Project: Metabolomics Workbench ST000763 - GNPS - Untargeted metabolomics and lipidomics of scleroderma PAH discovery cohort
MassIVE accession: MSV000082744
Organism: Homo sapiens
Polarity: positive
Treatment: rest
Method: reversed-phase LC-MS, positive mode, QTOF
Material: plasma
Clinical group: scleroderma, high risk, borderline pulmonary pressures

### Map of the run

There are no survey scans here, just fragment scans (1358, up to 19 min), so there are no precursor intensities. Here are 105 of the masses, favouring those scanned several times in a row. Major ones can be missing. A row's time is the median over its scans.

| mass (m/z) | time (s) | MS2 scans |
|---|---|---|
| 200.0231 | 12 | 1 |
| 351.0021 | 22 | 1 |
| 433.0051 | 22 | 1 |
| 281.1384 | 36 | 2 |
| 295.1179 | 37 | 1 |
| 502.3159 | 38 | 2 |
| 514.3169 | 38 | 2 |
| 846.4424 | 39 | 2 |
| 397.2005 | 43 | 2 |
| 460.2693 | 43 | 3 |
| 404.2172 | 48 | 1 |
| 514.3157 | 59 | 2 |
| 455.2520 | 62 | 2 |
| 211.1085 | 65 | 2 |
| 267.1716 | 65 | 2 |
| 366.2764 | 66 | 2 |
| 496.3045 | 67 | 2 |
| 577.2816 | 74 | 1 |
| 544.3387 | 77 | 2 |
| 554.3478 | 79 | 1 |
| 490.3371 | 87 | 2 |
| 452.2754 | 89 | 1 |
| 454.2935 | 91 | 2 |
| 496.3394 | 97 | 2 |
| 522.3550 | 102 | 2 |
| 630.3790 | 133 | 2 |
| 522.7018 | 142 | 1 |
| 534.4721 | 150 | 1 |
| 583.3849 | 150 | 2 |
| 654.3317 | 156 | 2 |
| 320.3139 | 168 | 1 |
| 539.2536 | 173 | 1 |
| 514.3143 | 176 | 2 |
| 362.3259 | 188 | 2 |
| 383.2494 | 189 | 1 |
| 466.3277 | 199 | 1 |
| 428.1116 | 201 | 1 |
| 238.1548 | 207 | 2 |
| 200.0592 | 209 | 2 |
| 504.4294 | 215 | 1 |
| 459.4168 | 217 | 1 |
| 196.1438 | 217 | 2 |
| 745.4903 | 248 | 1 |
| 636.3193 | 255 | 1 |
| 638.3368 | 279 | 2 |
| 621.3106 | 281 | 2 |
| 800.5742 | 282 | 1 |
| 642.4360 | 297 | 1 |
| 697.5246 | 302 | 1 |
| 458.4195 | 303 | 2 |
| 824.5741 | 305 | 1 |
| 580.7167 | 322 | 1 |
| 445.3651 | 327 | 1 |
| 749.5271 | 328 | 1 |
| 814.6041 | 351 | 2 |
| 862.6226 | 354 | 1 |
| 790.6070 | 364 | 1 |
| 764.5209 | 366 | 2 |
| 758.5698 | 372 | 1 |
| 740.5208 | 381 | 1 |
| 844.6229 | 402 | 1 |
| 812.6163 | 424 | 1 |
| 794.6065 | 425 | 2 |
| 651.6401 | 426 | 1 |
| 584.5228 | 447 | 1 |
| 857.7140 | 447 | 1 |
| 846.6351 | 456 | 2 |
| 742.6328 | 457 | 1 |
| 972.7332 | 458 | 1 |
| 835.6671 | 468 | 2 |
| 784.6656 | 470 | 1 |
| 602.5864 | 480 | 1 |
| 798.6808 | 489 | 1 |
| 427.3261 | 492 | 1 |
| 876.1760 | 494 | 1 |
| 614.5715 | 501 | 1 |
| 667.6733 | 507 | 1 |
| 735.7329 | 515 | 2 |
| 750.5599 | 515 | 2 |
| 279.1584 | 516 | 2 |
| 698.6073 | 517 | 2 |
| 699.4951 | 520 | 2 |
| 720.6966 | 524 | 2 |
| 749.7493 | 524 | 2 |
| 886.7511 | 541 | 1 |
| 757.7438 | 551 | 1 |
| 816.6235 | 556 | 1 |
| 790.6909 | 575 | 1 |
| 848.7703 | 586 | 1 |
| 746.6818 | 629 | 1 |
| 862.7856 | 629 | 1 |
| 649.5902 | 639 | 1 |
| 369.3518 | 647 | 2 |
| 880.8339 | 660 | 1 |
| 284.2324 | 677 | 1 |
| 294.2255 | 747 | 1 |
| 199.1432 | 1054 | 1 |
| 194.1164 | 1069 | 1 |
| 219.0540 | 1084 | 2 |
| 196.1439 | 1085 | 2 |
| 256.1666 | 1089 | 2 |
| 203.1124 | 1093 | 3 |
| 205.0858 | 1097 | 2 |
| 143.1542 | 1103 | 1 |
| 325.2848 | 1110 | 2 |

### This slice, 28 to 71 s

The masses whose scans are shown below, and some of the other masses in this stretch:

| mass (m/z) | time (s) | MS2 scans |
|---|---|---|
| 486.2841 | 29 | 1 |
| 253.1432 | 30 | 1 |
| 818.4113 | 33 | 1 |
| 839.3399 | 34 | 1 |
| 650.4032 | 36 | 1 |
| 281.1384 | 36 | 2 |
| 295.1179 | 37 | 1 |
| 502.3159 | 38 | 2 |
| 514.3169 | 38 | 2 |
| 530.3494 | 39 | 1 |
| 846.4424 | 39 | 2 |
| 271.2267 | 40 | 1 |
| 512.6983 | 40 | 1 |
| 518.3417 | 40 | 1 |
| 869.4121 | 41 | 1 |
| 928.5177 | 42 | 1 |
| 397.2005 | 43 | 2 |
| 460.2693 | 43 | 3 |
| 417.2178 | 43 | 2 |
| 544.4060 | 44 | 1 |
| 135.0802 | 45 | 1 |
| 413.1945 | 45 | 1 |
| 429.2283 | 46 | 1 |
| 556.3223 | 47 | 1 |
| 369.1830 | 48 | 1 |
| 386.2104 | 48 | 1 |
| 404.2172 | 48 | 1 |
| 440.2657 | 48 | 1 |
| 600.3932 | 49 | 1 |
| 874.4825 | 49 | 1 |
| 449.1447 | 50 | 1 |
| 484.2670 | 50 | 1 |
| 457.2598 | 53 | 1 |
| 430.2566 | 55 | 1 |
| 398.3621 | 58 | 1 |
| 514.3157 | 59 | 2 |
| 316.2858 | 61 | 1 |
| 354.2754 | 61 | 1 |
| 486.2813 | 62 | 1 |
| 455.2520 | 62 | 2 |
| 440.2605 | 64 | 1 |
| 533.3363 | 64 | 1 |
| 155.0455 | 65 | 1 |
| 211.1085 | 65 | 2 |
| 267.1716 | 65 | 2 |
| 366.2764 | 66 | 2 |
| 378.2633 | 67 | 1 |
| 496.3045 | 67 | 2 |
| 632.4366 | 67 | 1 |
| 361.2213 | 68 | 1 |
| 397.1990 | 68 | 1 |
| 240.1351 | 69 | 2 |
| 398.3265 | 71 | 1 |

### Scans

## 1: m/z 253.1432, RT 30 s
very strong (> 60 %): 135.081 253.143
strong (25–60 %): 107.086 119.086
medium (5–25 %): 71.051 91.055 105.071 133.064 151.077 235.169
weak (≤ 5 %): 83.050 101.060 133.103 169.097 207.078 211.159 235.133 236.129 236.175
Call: C14H21O4+; most likely C14H20O4 as [M+H]+. No structure assigned.
Fragment ions: m/z 253.143 precursor; m/z 135.081 C9H11O+; m/z 133.064 C9H9O+; m/z 119.086 C9H11+; m/z 107.086 C8H11+
Candidates for C14H20O4 [M+H]+, with the chance of each: Cc1ccc(C2OCC(CO)(CO)CO2)cc1C 0.40; none of these 0.60

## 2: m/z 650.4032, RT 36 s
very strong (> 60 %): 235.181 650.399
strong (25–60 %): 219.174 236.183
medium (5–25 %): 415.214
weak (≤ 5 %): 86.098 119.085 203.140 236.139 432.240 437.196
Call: No annotation.

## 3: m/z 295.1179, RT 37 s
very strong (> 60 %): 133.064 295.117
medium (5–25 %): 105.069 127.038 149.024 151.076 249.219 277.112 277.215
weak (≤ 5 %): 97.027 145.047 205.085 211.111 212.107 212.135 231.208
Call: C15H19O6+; most likely C15H18O6 as [M+H]+. No structure assigned. This scan alone may not settle the call.
Fragment ions: m/z 295.117 precursor; m/z 151.076 C9H11O2+; m/z 149.024 C8H5O3+; m/z 133.064 C9H9O+

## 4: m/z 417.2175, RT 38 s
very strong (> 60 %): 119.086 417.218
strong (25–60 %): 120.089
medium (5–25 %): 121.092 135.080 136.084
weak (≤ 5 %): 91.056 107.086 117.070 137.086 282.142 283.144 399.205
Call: Ranked ion formulas (unconfirmed): C26H29N2O3+ 0.70; C23H30FN2O4+ 0.08. The first would be C26H28N2O3 as [M+H]+. Assuming C26H29N2O3+: assigned ions: 135.080 C9H11O+, 119.086 C9H11+.

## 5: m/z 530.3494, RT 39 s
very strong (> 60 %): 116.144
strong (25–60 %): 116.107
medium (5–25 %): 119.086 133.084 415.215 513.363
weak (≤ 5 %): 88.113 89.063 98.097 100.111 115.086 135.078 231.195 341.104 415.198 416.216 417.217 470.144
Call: Fragments with one fitting formula: 119.086 C9H11+, 116.144 C7H18N+, 116.107 C6H14NO+.

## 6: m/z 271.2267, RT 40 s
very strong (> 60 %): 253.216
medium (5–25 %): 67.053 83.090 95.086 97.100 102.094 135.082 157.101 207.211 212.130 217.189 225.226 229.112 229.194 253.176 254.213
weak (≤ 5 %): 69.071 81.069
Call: C16H31O3+; most likely C16H30O3 as [M+H]+. No structure assigned.
Fragment ions: m/z 253.216 C16H29O2+ (loss of H2O); m/z 207.211 C15H27+ (loss of CH2O2 + H2O); m/z 97.100 C7H13+; m/z 95.086 C7H11+; m/z 81.069 C6H9+
Candidates for C16H30O3 [M+H]+, with the chance of each: 5-Oxohexadecanoic acid, CCCCCCCCCCCC(=O)CCCC(=O)O 0.08; 15-oxo-hexadecanoic acid, CC(=O)CCCCCCCCCCCCCC(=O)O 0.04; none of these 0.88

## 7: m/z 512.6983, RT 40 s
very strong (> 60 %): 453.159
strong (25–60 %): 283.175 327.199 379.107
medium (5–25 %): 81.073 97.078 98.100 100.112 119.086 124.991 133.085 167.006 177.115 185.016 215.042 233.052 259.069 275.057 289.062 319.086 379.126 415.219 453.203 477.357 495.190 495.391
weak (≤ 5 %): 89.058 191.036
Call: Fragments with one fitting formula: 119.086 C9H11+, 100.112 C6H14N+.

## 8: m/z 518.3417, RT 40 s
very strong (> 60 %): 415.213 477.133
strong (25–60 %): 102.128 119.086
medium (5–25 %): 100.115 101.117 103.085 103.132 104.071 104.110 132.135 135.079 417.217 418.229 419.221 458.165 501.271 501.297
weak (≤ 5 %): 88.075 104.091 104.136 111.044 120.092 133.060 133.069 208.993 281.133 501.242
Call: Fragments with one fitting formula: 119.086 C9H11+, 104.071 C4H10NO2+, 102.128 C6H16N+.

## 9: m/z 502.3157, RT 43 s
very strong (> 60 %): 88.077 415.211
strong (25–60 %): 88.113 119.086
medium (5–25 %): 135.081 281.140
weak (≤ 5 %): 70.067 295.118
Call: Ranked ion formulas (unconfirmed): C29H44NO6+ 0.65. Assuming C29H44NO6+: assigned ions: 415.211 C24H31O6+, 281.140 C15H21O5+, 135.081 C9H11O+, 119.086 C9H11+.

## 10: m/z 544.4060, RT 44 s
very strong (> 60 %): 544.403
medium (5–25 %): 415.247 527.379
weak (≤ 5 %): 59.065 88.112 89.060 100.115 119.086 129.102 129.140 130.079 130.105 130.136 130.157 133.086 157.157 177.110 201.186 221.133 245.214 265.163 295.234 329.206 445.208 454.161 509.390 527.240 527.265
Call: Tentatively CCCCCCCCOCCOCCOCCOCCOCCOCCOCCOCCOCCO (C26H54O10, [M+NH4]+).
Fragment ions: m/z 544.403 precursor; m/z 527.379 C26H55O10+ (loss of NH3); m/z 265.163 C12H25O6+; m/z 245.214 C17H27N+•; m/z 221.133 C17H17+; m/z 201.186 C12H25O2+; m/z 133.086 C6H13O3+; m/z 119.086 C9H11+; m/z 89.060 C4H9O2+
Candidates for C26H54O10 [M+NH4]+, with the chance of each: CCCCCCCCOCCOCCOCCOCCOCCOCCOCCOCCOCCO 0.55; none of these 0.45

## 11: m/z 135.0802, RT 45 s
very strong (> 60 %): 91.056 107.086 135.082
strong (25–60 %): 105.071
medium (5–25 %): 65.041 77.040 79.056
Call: Neutral losses: CO to 107.086, CH2O to 105.071. Fragments with one fitting formula: 107.086 C8H11+, 105.071 C8H9+.

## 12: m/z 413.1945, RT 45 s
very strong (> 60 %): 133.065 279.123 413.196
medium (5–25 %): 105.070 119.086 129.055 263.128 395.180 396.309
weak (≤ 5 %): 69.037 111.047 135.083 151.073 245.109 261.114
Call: C24H29O6+; most likely C24H28O6 as [M+H]+. No structure assigned.
Fragment ions: m/z 413.196 precursor; m/z 279.123 C15H19O5+; m/z 263.128 C15H19O4+; m/z 133.065 C9H9O+; m/z 129.055 C6H9O3+; m/z 119.086 C9H11+; m/z 105.070 C8H9+

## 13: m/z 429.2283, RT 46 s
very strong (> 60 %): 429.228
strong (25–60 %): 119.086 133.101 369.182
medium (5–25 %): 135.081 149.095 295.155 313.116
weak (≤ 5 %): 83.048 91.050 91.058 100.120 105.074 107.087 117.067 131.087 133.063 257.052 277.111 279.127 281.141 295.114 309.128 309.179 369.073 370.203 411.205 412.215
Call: Fragments with one fitting formula: 135.081 C9H11O+, 133.101 C10H13+, 119.086 C9H11+. Ranked ion formulas (unconfirmed): C26H29N4O2+ 0.25.

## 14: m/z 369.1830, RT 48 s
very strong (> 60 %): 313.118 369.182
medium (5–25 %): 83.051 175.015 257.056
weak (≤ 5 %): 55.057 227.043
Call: Tentative composition C21H25N2O4+.
Fragment ions: m/z 369.182 precursor; m/z 313.118 C17H17N2O4+ (loss of C4H8); m/z 257.056 C13H9N2O4+

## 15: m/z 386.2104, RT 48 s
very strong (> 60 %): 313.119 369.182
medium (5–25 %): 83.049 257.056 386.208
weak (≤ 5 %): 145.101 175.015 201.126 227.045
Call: Tentative composition C19H33NO5P+.
Fragment ions: m/z 386.208 precursor; m/z 369.182 C19H30O5P+ (loss of NH3); m/z 313.119 C15H22O5P+ (loss of C4H11N); m/z 257.056 C11H14O5P+; m/z 175.015 C6H8O4P+; m/z 83.049 C5H7O+

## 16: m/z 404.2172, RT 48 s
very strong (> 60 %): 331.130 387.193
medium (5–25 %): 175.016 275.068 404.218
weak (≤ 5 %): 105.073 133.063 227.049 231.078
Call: Likely metal adduct ion.

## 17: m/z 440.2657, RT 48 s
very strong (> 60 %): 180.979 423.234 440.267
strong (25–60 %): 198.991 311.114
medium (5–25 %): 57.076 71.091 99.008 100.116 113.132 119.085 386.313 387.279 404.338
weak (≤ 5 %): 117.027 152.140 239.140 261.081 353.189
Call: Fragments with one fitting formula: 119.085 C9H11+, 113.132 C8H17+, 99.008 C4H3O3+.

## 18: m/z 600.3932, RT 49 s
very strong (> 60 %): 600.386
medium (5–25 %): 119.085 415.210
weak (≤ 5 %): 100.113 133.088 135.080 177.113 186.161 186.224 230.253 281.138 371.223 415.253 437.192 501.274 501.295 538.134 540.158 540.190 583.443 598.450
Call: Fragments with one fitting formula: 119.085 C9H11+, 100.113 C6H14N+.

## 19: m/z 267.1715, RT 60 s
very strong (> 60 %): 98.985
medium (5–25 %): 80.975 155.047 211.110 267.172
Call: Composition C12H28O4P+; not identified further. Class: Organic phosphoric acids and derivatives. May be an in-source fragment.
Fragment ions: m/z 267.172 precursor; m/z 211.110 C8H20O4P+ (loss of C4H8); m/z 155.047 C4H12O4P+; m/z 98.985 H4O4P+

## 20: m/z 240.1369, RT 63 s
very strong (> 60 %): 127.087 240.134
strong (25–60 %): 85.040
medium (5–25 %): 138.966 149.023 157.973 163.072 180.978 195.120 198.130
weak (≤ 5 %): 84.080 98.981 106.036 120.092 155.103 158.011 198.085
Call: Fragments with one fitting formula: 127.087 C6H11N2O+.

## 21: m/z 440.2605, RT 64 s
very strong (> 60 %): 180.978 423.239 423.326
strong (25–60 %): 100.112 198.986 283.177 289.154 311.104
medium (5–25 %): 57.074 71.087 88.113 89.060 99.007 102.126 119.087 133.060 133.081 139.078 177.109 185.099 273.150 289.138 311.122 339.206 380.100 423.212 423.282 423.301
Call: Fragments with one fitting formula: 100.112 C6H14N+, 99.007 C4H3O3+, 89.060 C4H9O2+, 88.113 C5H14N+.

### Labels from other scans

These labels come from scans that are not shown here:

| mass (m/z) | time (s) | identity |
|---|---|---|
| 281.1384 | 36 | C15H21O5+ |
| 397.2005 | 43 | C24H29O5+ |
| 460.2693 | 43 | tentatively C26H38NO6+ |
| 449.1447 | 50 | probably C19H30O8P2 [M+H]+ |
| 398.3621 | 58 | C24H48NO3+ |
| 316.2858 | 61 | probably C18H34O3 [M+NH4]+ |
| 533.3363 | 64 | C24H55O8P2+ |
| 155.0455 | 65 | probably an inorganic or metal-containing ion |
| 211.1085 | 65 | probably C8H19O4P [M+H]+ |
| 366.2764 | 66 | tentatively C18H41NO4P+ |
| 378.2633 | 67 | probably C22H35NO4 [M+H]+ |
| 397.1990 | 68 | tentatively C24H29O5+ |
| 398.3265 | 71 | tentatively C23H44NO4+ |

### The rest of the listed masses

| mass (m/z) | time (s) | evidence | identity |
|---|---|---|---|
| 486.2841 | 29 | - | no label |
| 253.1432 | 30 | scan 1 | probably C14H20O4 [M+H]+ |
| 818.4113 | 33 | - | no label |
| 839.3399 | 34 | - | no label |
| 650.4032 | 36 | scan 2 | no label |
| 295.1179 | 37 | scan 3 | probably C15H18O6 [M+H]+ |
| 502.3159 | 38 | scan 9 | no label |
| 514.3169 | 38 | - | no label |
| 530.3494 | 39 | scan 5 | no label |
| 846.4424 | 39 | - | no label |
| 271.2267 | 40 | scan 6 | probably C16H30O3 [M+H]+ |
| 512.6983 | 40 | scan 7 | no label |
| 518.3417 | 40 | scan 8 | no label |
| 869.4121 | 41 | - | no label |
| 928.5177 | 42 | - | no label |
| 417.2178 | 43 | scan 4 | no label |
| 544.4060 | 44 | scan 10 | tentatively CCCCCCCCOCCOCCOCCOCCOCCOCCOCCOCCOCCO, C26H54O10 [M+NH4]+, usually a lab contaminant |
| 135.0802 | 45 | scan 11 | no label |
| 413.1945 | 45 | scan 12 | probably C24H28O6 [M+H]+ |
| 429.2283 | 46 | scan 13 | no label |
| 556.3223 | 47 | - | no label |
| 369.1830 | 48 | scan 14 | tentatively C21H25N2O4+ |
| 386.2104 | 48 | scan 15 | tentatively C19H33NO5P+ |
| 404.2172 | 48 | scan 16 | probably a metal adduct ion |
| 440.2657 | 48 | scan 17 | no label |
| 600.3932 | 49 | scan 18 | no label |
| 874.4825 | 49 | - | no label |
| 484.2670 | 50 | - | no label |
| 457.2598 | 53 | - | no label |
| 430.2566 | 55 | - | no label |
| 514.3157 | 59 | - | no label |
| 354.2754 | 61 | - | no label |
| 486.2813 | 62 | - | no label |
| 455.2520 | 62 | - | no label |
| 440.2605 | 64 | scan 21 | no label |
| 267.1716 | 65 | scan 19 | C12H28O4P+ |
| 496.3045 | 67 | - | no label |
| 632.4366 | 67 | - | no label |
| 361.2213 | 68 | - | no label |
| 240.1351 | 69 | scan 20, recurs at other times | no label (perhaps background, or a peak's tail) |